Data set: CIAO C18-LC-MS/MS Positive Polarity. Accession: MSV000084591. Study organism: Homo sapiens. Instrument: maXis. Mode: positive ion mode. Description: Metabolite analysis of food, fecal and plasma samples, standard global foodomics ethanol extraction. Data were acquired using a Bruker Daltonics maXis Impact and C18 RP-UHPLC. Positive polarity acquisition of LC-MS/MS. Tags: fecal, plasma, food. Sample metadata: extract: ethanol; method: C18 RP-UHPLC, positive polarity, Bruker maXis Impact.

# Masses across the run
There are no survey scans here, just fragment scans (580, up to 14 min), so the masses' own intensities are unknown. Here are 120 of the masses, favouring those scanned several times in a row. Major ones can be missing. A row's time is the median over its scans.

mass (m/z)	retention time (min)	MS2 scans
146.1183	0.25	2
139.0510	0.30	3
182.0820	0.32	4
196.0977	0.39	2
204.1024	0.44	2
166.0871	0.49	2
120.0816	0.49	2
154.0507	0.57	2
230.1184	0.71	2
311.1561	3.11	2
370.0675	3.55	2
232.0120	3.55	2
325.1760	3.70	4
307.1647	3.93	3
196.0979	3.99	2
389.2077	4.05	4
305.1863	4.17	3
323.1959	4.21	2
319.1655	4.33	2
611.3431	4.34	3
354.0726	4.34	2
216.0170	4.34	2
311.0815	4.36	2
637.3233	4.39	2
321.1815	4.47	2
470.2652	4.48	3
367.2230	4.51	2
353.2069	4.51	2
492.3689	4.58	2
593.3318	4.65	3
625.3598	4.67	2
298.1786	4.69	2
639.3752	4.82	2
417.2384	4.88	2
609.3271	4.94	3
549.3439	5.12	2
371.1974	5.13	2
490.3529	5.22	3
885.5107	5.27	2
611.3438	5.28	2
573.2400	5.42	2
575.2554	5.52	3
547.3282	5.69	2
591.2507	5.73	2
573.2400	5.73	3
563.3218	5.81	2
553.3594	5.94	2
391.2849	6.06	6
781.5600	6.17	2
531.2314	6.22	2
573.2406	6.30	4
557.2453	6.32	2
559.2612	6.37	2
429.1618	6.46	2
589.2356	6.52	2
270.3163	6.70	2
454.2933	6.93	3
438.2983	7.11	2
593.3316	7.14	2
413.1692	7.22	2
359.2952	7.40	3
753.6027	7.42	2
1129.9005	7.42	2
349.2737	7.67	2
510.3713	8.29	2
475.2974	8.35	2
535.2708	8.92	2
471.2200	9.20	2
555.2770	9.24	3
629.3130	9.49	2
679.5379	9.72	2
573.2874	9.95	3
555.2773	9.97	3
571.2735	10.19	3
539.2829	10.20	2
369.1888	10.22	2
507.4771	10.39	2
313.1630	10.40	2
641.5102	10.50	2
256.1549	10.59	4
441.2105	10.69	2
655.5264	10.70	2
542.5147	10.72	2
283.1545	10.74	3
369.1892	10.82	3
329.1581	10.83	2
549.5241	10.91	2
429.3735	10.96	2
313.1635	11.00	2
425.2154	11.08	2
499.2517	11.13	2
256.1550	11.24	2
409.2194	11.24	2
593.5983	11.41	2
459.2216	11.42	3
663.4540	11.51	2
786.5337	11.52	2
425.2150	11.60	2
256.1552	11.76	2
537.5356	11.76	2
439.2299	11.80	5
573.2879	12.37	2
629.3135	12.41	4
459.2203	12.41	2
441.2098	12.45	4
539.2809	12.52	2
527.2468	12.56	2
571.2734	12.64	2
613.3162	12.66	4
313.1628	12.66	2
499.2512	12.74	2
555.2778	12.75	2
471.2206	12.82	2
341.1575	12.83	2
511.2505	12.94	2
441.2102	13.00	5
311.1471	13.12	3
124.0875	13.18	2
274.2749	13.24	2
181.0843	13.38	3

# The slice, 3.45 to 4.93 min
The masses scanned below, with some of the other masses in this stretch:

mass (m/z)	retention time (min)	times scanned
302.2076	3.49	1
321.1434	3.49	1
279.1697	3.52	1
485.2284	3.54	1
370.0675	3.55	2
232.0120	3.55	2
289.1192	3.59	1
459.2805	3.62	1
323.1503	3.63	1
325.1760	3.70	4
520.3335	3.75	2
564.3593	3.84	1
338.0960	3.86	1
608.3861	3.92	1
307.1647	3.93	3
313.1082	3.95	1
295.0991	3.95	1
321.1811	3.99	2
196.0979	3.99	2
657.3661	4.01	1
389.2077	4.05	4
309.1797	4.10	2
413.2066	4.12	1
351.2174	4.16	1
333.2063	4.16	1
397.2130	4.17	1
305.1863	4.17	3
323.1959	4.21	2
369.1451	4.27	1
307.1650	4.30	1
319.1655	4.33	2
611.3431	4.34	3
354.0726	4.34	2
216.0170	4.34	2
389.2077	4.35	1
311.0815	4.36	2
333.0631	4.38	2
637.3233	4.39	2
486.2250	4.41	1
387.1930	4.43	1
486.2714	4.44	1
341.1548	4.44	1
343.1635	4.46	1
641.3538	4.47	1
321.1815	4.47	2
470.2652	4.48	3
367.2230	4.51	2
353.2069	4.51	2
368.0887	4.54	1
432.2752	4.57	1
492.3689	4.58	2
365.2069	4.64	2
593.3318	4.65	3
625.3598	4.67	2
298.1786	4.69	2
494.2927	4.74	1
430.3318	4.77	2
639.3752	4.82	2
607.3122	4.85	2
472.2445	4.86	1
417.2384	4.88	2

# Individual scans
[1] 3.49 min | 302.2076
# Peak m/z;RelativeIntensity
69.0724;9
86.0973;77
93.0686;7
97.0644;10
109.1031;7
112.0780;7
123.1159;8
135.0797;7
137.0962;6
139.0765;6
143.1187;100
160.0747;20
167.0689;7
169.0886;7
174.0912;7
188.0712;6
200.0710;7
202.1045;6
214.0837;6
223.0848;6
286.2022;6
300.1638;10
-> C14H28N3O4+; most likely C14H27N3O4 as [M+H]+. No structure assigned. This scan alone may not settle the call. (p = 0.90).
Ranked candidates for C14H27N3O4 [M+H]+: 0.15 Gly-Ile-Ile, CCC(C)C(NC(=O)C(NC(=O)CN)C(C)CC)C(=O)O | 0.04 Gly-Leu-Ile, CCC(C)C(NC(=O)C(CC(C)C)NC(=O)CN)C(=O)O | 0.04 Gly-Ile-Leu, CCC(C)C(NC(=O)CN)C(=O)NC(CC(C)C)C(=O)O | 0.77 other
Annotated peaks: m/z 174.0912 C11H12NO+ | m/z 143.1187 C7H15N2O+ | m/z 139.0765 C8H11O2+ | m/z 137.0962 C9H13O+ | m/z 97.0644 C6H9O+ | m/z 86.0973 C5H12N+

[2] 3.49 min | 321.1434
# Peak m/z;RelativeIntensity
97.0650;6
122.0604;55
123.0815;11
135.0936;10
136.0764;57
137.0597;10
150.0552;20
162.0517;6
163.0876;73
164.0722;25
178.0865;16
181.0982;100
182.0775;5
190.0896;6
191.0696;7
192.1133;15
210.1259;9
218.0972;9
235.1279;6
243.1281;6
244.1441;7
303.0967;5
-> Tentative composition C16H21N2O5+. The call may need more than this one scan. (p = 0.52).
Annotated peaks: m/z 181.0982 C9H13N2O2+ | m/z 178.0865 C10H12NO2+ | m/z 164.0722 C9H10NO2+ | m/z 163.0876 C9H11N2O+ | m/z 150.0552 C8H8NO2+ | m/z 136.0764 C8H10NO+ | m/z 122.0604 C7H8NO+ | m/z 97.0650 C6H9O+

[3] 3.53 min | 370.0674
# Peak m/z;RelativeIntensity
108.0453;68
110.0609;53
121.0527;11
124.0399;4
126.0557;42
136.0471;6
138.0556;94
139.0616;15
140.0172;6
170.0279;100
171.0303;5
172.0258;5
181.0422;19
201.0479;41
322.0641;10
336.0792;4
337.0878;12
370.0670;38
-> C15H14F2N3O4S+; most likely C15H13F2N3O4S as [M+H]+. No structure assigned. (p = 0.97).
Annotated peaks: m/z 370.0670 C15H14F2N3O4S+ precursor | m/z 337.0878 C15H13F2N3O4+• | m/z 336.0792 C15H12F2N3O4+ (H2S lost) | m/z 322.0641 C14H10F2N3O4+ (CH4S lost) | m/z 172.0258 C4H8F2NO2S+ | m/z 138.0556 C7H8NO2+ | m/z 124.0399 C6H6NO2+ | m/z 121.0527 C7H7NO+•

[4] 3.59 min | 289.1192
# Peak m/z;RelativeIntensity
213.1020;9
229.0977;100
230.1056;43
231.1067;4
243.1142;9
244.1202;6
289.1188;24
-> C15H17N2O4+; most likely C15H16N2O4 as [M+H]+. No structure assigned. (p = 0.77).
Annotated peaks: m/z 289.1188 C15H17N2O4+ precursor | m/z 243.1142 C14H15N2O2+ (CH2O2 lost) | m/z 230.1056 C13H14N2O2+• | m/z 229.0977 C13H13N2O2+ (C2H4O2 lost) | m/z 213.1020 C13H13N2O+ (C2H4O3 lost)

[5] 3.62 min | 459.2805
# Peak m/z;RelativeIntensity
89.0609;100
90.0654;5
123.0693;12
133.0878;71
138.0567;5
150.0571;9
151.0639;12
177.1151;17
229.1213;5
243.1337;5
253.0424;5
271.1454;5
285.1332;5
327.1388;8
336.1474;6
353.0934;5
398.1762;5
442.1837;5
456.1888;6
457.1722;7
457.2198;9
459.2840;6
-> Likely decaethylene glycol, OCCOCCOCCOCCOCCOCCOCCOCCOCCOCCO (C20H42O11, [M+H]+). (p = 0.81).
Ranked candidates for C20H42O11 [M+H]+: 0.81 decaethylene glycol, OCCOCCOCCOCCOCCOCCOCCOCCOCCOCCO | 0.19 other
Annotated peaks: m/z 459.2840 C20H43O11+ precursor | m/z 133.0878 C6H13O3+ | m/z 89.0609 C4H9O2+

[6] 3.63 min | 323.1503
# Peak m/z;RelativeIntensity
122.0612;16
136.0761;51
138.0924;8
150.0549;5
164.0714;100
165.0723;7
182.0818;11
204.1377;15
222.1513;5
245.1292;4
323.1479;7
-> Tentative formulas, best first: C18H19N4O2+, score 0.40. By mass alone: 122.0612 C7H8NO+.

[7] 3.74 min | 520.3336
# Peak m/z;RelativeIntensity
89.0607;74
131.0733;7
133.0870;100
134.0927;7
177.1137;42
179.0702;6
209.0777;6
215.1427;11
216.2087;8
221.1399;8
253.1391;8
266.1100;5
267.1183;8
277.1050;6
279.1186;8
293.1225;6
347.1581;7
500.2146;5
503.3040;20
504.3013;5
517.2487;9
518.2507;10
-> Likely undecaethylene glycol, OCCOCCOCCOCCOCCOCCOCCOCCOCCOCCOCCO (C22H46O12, [M+NH4]+). (p = 0.89).
Ranked candidates for C22H46O12 [M+NH4]+: 0.89 undecaethylene glycol, OCCOCCOCCOCCOCCOCCOCCOCCOCCOCCOCCO | 0.11 other
Annotated peaks: m/z 504.3013 C21H46NO12+ (CH4 lost) | m/z 347.1581 C12H27O11+ | m/z 221.1399 C10H21O5+ | m/z 215.1427 C15H19O+ | m/z 179.0702 C10H11O3+ | m/z 177.1137 C8H17O4+ | m/z 133.0870 C6H13O3+ | m/z 89.0607 C4H9O2+

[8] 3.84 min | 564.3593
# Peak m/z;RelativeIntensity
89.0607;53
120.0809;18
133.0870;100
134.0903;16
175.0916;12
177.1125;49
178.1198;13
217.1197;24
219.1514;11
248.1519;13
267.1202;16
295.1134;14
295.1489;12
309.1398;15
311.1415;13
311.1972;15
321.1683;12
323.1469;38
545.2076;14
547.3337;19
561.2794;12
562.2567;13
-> Likely dodecaethylene glycol, OCCOCCOCCOCCOCCOCCOCCOCCOCCOCCOCCOCCO (C24H50O13, [M+NH4]+). (p = 0.81). Likely class: Organooxygen compounds.
Ranked candidates for C24H50O13 [M+NH4]+: 0.81 dodecaethylene glycol, OCCOCCOCCOCCOCCOCCOCCOCCOCCOCCOCCOCCO | 0.19 other
Annotated peaks: m/z 547.3337 C24H51O13+ (NH3 lost) | m/z 248.1519 C11H22NO5+ | m/z 177.1125 C8H17O4+ | m/z 133.0870 C6H13O3+ | m/z 89.0607 C4H9O2+

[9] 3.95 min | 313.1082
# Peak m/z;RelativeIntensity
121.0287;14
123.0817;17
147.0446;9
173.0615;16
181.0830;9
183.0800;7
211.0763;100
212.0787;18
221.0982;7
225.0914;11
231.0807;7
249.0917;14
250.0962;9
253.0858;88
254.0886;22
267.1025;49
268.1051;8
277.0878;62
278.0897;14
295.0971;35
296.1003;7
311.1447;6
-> Ion formula C18H17O5+; adduct and structure open. (p = 0.99).
Annotated peaks: m/z 295.0971 C18H15O4+ (H2O lost) | m/z 277.0878 C18H13O3+ (2 H2O lost) | m/z 267.1025 C17H15O3+ (CH2O2 lost) | m/z 253.0858 C16H13O3+ (C2H4O2 lost) | m/z 249.0917 C17H13O2+ (CH2O2 + H2O lost) | m/z 231.0807 C17H11O+ | m/z 225.0914 C15H13O2+ (C3H4O3 lost) | m/z 221.0982 C16H13O+ (C2H4O4 lost) | m/z 211.0763 C14H11O2+ | m/z 173.0615 C11H9O2+ | m/z 147.0446 C9H7O2+ | m/z 121.0287 C7H5O2+

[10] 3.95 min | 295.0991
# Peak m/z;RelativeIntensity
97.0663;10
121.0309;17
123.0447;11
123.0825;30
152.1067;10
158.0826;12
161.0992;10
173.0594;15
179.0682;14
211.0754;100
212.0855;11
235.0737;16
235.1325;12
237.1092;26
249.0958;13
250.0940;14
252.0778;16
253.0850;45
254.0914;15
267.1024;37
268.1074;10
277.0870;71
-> Tentative composition C18H15O4+. (p = 0.56).
Annotated peaks: m/z 277.0870 C18H13O3+ (H2O lost) | m/z 267.1024 C17H15O3+ (CO lost) | m/z 252.0778 C16H12O3+• | m/z 212.0855 C14H12O2+• | m/z 211.0754 C14H11O2+ (C4H4O2 lost) | m/z 173.0594 C11H9O2+ | m/z 97.0663 C6H9O+

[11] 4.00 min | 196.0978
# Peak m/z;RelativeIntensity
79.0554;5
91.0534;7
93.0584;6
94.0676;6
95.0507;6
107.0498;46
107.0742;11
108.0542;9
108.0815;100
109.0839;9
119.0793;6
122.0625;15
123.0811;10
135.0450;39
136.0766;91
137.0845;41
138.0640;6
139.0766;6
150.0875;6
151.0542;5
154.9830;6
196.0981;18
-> Ion formula C10H14NO3+; adduct and structure open. (p = 0.95).
Annotated peaks: m/z 196.0981 C10H14NO3+ precursor | m/z 139.0766 C8H11O2+ (C2H3NO lost) | m/z 137.0845 C8H11NO+• | m/z 136.0766 C8H10NO+ (C2H4O2 lost) | m/z 135.0450 C8H7O2+ (C2H7NO lost) | m/z 108.0815 C7H10N+ (C3H4O3 lost) | m/z 107.0742 C7H9N+• | m/z 107.0498 C7H7O+ (C3H7NO2 lost) | m/z 95.0507 C6H7O+ | m/z 79.0554 C6H7+

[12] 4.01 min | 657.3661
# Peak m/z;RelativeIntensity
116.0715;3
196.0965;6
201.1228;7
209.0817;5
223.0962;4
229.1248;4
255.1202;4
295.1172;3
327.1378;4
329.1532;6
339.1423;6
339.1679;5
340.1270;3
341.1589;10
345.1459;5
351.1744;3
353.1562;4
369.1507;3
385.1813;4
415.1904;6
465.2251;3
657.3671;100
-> [M+Na]+ of C28H58O15; best candidate, uncertain: HO-PEG14-OH, OCCOCCOCCOCCOCCOCCOCCOCCOCCOCCOCCOCCOCCOCCO. This ion alone may not settle the call. (p = 0.69).
Annotated peaks: m/z 657.3671 C28H58NaO15+ precursor | m/z 339.1679 C14H27O9+ | m/z 229.1248 C15H17O2+

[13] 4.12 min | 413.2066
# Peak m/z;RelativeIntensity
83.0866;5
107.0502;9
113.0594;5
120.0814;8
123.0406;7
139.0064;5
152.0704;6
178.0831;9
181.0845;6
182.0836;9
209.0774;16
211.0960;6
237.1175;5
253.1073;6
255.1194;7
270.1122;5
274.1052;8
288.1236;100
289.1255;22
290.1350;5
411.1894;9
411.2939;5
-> C23H29N2O5+; most likely C23H28N2O5 as [M+H]+. No structure assigned. This scan alone may not settle the call. (p = 0.72).
Annotated peaks: m/z 288.1236 C16H18NO4+ | m/z 270.1122 C16H16NO3+ | m/z 253.1073 C13H17O5+ | m/z 152.0704 C8H10NO2+ | m/z 120.0814 C8H10N+ | m/z 113.0594 C6H9O2+ | m/z 107.0502 C7H7O+ | m/z 83.0866 C6H11+

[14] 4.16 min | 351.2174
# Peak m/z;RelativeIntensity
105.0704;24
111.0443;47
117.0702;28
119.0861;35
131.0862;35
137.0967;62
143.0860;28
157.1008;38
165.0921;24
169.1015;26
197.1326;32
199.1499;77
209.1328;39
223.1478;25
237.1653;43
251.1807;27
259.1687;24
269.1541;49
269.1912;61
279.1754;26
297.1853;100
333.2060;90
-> C20H31O5+; most likely C20H30O5 as [M+H]+. No structure assigned. (p = 0.82).
Annotated peaks: m/z 333.2060 C20H29O4+ (H2O lost) | m/z 297.1853 C20H25O2+ (3 H2O lost) | m/z 279.1754 C20H23O+ | m/z 269.1912 C19H25O+ | m/z 269.1541 C18H21O2+ | m/z 251.1807 C19H23+ | m/z 237.1653 C18H21+ | m/z 223.1478 C17H19+ | m/z 199.1499 C15H19+ | m/z 169.1015 C13H13+ | m/z 165.0921 C10H13O2+ | m/z 157.1008 C12H13+ | m/z 143.0860 C11H11+ | m/z 137.0967 C9H13O+ | m/z 131.0862 C10H11+ | m/z 119.0861 C9H11+ | m/z 117.0702 C9H9+ | m/z 111.0443 C6H7O2+ | m/z 105.0704 C8H9+

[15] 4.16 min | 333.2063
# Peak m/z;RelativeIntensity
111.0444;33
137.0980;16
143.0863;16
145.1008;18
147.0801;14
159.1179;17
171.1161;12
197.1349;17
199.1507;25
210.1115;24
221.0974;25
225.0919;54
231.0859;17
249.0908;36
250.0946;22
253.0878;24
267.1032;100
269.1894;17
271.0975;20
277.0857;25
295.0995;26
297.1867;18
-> Appears at about the same time as scan 14, and the two masses fit one molecule, C20H30O5, as [M+H]+ there and [M+H-H2O]+ here. The ion is then C20H29O4+.

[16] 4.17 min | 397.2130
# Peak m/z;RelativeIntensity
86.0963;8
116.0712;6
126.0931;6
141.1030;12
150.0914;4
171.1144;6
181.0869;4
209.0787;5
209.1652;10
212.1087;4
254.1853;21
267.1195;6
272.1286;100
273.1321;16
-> Ion formula C23H29N2O4+; adduct and structure open. This scan alone may not settle the call. (p = 0.93).
Annotated peaks: m/z 272.1286 C16H18NO3+ | m/z 267.1195 C21H15+ | m/z 212.1087 C14H14NO+ | m/z 209.1652 C12H21N2O+ | m/z 181.0869 C10H13O3+ | m/z 171.1144 C8H15N2O2+ | m/z 150.0914 C9H12NO+ | m/z 141.1030 C7H13N2O+ | m/z 126.0931 C7H12NO+ | m/z 116.0712 C5H10NO2+ | m/z 86.0963 C5H12N+

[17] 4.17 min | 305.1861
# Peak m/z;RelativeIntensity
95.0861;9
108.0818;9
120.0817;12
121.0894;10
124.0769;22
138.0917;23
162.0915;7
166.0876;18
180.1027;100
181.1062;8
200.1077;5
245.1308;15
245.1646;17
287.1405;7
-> Ion formula C17H25N2O3+; adduct and structure open. (p = 0.98).
Annotated peaks: m/z 245.1646 C15H21N2O+ (C2H4O2 lost) | m/z 245.1308 C14H17N2O2+ (C3H8O lost) | m/z 200.1077 C13H14NO+ | m/z 180.1027 C10H14NO2+ | m/z 166.0876 C9H12NO2+ | m/z 162.0915 C10H12NO+ | m/z 138.0917 C8H12NO+ | m/z 124.0769 C7H10NO+ | m/z 120.0817 C8H10N+ | m/z 108.0818 C7H10N+ | m/z 95.0861 C7H11+

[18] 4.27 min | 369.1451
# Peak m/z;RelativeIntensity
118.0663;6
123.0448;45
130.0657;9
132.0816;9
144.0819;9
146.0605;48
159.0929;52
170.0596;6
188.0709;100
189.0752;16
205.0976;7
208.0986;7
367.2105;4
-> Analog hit: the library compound | O=C(CCc1ccccc1)NC(Cc1c[nH]c2ccccc12)C(=O)O | [M+H]+ | delta +31.9898 | +O2. Ion C20H21N2O5+, neutral C20H20N2O5. Likely change: two more oxygens. The link is tentative.
Annotated peaks: m/z 205.0976 C11H13N2O2+ | m/z 188.0709 C11H10NO2+ | m/z 159.0929 C10H11N2+ | m/z 146.0605 C9H8NO+ | m/z 144.0819 C10H10N+ | m/z 132.0816 C9H10N+ | m/z 130.0657 C9H8N+ | m/z 118.0663 C8H8N+

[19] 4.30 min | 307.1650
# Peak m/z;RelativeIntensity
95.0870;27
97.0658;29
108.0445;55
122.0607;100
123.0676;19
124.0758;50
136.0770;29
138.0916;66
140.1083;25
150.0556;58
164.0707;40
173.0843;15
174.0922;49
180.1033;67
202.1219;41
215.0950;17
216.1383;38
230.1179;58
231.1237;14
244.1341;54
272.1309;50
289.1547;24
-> C16H23N2O4+; most likely C16H22N2O4 as [M+H]+. No structure assigned. (p = 0.87).
Annotated peaks: m/z 289.1547 C16H21N2O3+ (H2O lost) | m/z 272.1309 C16H18NO3+ (H2O + NH3 lost) | m/z 244.1341 C15H18NO2+ (CH5NO2 lost) | m/z 230.1179 C14H16NO2+ (C2H7NO2 lost) | m/z 216.1383 C14H18NO+ (C2H5NO3 lost) | m/z 215.0950 C13H13NO2+• | m/z 180.1033 C10H14NO2+ | m/z 174.0922 C11H12NO+ | m/z 173.0843 C11H11NO+• | m/z 164.0707 C9H10NO2+ | m/z 150.0556 C8H8NO2+ | m/z 140.1083 C8H14NO+ | m/z 138.0916 C8H12NO+ | m/z 136.0770 C8H10NO+ | m/z 124.0758 C7H10NO+ | m/z 122.0607 C7H8NO+ | m/z 108.0445 C6H6NO+ | m/z 97.0658 C6H9O+ | m/z 95.0870 C7H11+

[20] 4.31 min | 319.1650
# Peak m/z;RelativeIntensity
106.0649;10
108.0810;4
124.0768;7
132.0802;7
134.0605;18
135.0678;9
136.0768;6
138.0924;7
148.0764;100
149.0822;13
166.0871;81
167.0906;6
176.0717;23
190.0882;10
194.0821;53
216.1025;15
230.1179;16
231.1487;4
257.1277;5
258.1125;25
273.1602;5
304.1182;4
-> C17H23N2O4+; most likely C17H22N2O4 as [M+H]+. No structure assigned. (p = 0.85).
Annotated peaks: m/z 273.1602 C16H21N2O2+ (CH2O2 lost) | m/z 258.1125 C15H16NO3+ (C2H7NO lost) | m/z 231.1487 C14H19N2O+ (C3H4O3 lost) | m/z 230.1179 C14H16NO2+ (C3H7NO2 lost) | m/z 216.1025 C13H14NO2+ | m/z 194.0821 C10H12NO3+ | m/z 190.0882 C11H12NO2+ | m/z 176.0717 C10H10NO2+ | m/z 166.0871 C9H12NO2+ | m/z 148.0764 C9H10NO+ | m/z 138.0924 C8H12NO+ | m/z 136.0768 C8H10NO+ | m/z 134.0605 C8H8NO+ | m/z 124.0768 C7H10NO+ | m/z 108.0810 C7H10N+ | m/z 106.0649 C7H8N+

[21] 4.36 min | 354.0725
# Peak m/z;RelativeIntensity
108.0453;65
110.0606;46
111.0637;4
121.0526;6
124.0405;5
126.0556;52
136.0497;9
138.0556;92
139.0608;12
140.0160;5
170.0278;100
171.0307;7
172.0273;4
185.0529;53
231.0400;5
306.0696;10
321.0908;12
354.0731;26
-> Putatively 4'-O-Demethyl pantoprazole sulfide (C15H13F2N3O3S, [M+H]+): COc1c(CSc2nc3ccc(OC(F)F)cc3[nH]2)[nH]ccc1=O No standard was run, so an isomer is possible.
Annotated peaks: m/z 354.0731 C15H14F2N3O3S+ precursor | m/z 306.0696 C14H10F2N3O3+ (CH4S lost) | m/z 138.0556 C7H8NO2+

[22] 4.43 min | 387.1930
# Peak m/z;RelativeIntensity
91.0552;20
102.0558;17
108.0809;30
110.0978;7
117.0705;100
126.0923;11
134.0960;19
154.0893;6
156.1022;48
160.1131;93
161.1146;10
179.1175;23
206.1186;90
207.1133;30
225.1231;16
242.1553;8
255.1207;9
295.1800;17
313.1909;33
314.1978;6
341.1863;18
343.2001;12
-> C21H27N2O5+; most likely C21H26N2O5 as [M+H]+. No structure assigned. (p = 0.91).
Annotated peaks: m/z 341.1863 C20H25N2O3+ (CH2O2 lost) | m/z 313.1909 C19H25N2O2+ (C2H2O3 lost) | m/z 242.1553 C16H20NO+ | m/z 225.1231 C11H17N2O3+ | m/z 207.1133 C11H15N2O2+ | m/z 206.1186 C12H16NO2+ | m/z 179.1175 C10H15N2O+ | m/z 160.1131 C11H14N+ | m/z 156.1022 C8H14NO2+ | m/z 134.0960 C9H12N+ | m/z 126.0923 C7H12NO+ | m/z 117.0705 C9H9+ | m/z 110.0978 C7H12N+ | m/z 108.0809 C7H10N+ | m/z 102.0558 C4H8NO2+ | m/z 91.0552 C7H7+

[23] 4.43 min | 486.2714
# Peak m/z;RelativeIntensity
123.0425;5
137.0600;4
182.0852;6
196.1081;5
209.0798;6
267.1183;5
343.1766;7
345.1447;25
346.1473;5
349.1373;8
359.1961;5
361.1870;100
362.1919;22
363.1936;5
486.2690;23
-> Tentative composition C28H37N3NaO3+. This ion alone may not settle the call.

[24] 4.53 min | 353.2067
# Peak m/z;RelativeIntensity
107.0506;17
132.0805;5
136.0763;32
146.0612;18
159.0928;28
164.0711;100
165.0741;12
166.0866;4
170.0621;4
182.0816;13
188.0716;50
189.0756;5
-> Tentative composition C18H29N2O5+. This scan alone may not settle the call. (p = 0.70).
Annotated peaks: m/z 188.0716 C11H10NO2+ | m/z 182.0816 C9H12NO3+ | m/z 170.0621 C11H8NO+ | m/z 166.0866 C9H12NO2+ | m/z 164.0711 C9H10NO2+ | m/z 159.0928 C10H11N2+ | m/z 146.0612 C9H8NO+ | m/z 136.0763 C8H10NO+ | m/z 132.0805 C9H10N+ | m/z 107.0506 C7H7O+

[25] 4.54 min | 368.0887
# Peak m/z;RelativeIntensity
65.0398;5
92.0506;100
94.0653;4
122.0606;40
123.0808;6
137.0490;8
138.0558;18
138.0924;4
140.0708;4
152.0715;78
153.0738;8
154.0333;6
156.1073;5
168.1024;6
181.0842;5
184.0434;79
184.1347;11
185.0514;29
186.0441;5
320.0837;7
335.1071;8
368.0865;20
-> [M+H]+, C16H15F2N3O3S, COc1ccnc(CSc2nc3cc(OC(F)F)ccc3[nH]2)c1OC, Pantoprazole sulfide [level 2].
Annotated peaks: m/z 368.0865 C16H16F2N3O3S+ precursor | m/z 320.0837 C15H12F2N3O3+ (CH4S lost) | m/z 185.0514 C11H6FN2+ | m/z 122.0606 C7H8NO+ | m/z 94.0653 C6H8N+

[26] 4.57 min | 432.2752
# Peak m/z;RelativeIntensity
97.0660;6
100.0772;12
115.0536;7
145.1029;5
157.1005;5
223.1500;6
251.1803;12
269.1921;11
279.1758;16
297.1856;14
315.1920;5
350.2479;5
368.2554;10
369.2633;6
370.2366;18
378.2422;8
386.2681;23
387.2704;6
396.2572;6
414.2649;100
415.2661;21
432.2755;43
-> Ion formula C25H38NO5+; adduct and structure open. (p = 0.98).
Annotated peaks: m/z 432.2755 C25H38NO5+ precursor | m/z 414.2649 C25H36NO4+ (H2O lost) | m/z 396.2572 C25H34NO3+ (2 H2O lost) | m/z 368.2554 C21H36O5+• | m/z 350.2479 C24H32NO+ | m/z 297.1856 C20H25O2+ | m/z 269.1921 C19H25O+ | m/z 251.1803 C19H23+ | m/z 223.1500 C17H19+ | m/z 145.1029 C11H13+ | m/z 100.0772 C5H10NO+ | m/z 97.0660 C6H9O+

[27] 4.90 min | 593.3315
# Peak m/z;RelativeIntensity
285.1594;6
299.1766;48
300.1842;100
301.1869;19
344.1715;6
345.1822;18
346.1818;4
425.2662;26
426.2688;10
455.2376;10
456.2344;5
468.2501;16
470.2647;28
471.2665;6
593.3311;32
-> C33H45N4O6+; most likely C33H44N4O6 as [M+H]+. No structure assigned. (p = 0.93).
Ranked candidates for C33H44N4O6 [M+H]+: 0.49 Urobilinogen, CCC1=C(C)C(Cc2[nH]c(Cc3[nH]c(CC4NC(=O)C(C)=C4CC)c(C)c3CCC(=O)O)c(CCC(=O)O)c2C)NC1=O | 0.04 CCC=C(C)C(Cc1[nH]c(C=C2N=C(CC3NC(=O)C(C)=C3CC)C(C)=C2CCC(=O)O)c(CCC(=O)O)c1C)NC=O | 0.47 other
Annotated peaks: m/z 593.3311 C33H45N4O6+ precursor | m/z 470.2647 C26H36N3O5+ | m/z 468.2501 C26H34N3O5+ | m/z 425.2662 C22H37N2O6+ | m/z 346.1818 C23H24NO2+ | m/z 345.1822 C19H25N2O4+ | m/z 299.1766 C18H23N2O2+

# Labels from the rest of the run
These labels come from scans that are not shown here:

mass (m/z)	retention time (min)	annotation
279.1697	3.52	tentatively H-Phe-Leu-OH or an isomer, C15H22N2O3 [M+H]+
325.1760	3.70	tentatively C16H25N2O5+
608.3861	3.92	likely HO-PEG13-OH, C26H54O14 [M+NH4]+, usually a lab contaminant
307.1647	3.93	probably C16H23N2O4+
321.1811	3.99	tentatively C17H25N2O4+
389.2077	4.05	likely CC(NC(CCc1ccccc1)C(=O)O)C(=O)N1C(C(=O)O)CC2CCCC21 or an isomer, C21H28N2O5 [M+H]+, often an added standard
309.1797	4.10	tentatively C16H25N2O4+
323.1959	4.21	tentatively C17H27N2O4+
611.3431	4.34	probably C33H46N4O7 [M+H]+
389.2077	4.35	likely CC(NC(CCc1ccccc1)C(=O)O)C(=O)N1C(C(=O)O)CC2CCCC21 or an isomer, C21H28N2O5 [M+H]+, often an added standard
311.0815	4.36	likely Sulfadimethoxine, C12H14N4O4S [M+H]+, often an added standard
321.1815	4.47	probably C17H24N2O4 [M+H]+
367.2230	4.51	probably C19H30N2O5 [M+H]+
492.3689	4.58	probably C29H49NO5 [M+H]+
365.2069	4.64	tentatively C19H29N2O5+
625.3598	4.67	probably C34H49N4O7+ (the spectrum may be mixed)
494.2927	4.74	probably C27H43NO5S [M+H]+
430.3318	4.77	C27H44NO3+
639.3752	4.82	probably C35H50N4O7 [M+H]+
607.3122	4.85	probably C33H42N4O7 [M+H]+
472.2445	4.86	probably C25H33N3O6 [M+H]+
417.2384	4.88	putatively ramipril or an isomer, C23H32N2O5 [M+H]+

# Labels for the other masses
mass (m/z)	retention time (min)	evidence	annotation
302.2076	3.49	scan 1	probably C14H27N3O4 [M+H]+
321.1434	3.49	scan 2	tentatively C16H21N2O5+
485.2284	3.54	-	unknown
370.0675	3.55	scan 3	probably C15H13F2N3O4S [M+H]+
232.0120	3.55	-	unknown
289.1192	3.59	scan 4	probably C15H16N2O4 [M+H]+
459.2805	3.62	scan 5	likely decaethylene glycol, C20H42O11 [M+H]+, usually a lab contaminant
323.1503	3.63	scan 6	unknown
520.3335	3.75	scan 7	likely undecaethylene glycol, C22H46O12 [M+NH4]+, usually a lab contaminant
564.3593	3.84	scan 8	likely dodecaethylene glycol, C24H50O13 [M+NH4]+, usually a lab contaminant
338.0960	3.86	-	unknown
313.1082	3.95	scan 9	C18H17O5+
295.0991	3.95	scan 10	tentatively C18H15O4+
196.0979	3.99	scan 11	C10H14NO3+
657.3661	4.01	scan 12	tentatively HO-PEG14-OH, C28H58O15 [M+Na]+, usually a lab contaminant
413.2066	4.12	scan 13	probably C23H28N2O5 [M+H]+
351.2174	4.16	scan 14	probably C20H30O5 [M+H]+
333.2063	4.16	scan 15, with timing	probably [M+H-H2O]+ of the molecule that gives 351.2174 (C20H30O5)
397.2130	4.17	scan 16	probably C23H29N2O4+
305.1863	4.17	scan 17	C17H25N2O3+
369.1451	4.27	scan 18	probably C20H20N2O5 [M+H]+
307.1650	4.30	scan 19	probably C16H22N2O4 [M+H]+
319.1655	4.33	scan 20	probably C17H22N2O4 [M+H]+
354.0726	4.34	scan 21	putatively 4'-O-Demethyl pantoprazole sulfide, C15H13F2N3O3S [M+H]+
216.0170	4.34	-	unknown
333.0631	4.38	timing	probably [M+Na]+ of the molecule that gives 311.0815 (likely Sulfadimethoxine), often an added standard
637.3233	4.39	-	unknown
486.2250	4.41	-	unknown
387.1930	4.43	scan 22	probably C21H26N2O5 [M+H]+
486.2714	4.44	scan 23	tentatively C28H37N3NaO3+
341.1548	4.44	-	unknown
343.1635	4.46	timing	probably [M+Na]+ of the molecule that gives 321.1815 (C17H24N2O4)
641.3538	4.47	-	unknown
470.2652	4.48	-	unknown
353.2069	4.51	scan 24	tentatively C18H29N2O5+
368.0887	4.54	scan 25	putatively Pantoprazole sulfide, C16H15F2N3O3S [M+H]+
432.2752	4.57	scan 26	C25H38NO5+
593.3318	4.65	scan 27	probably C33H44N4O6 [M+H]+
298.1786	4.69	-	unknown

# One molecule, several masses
- At 4.16 min, 2 masses probably come from one molecule, C20H30O5: 351.2174 [M+H]+ and 333.2063 [M+H-H2O]+.
- At 4.36 min, 2 masses probably come from one molecule, likely Sulfadimethoxine (C12H14N4O4S), often an added standard: 311.0815 [M+H]+ and 333.0631 [M+Na]+.
- At 4.47 min, 2 masses probably come from one molecule, C17H24N2O4: 321.1815 [M+H]+ and 343.1635 [M+Na]+.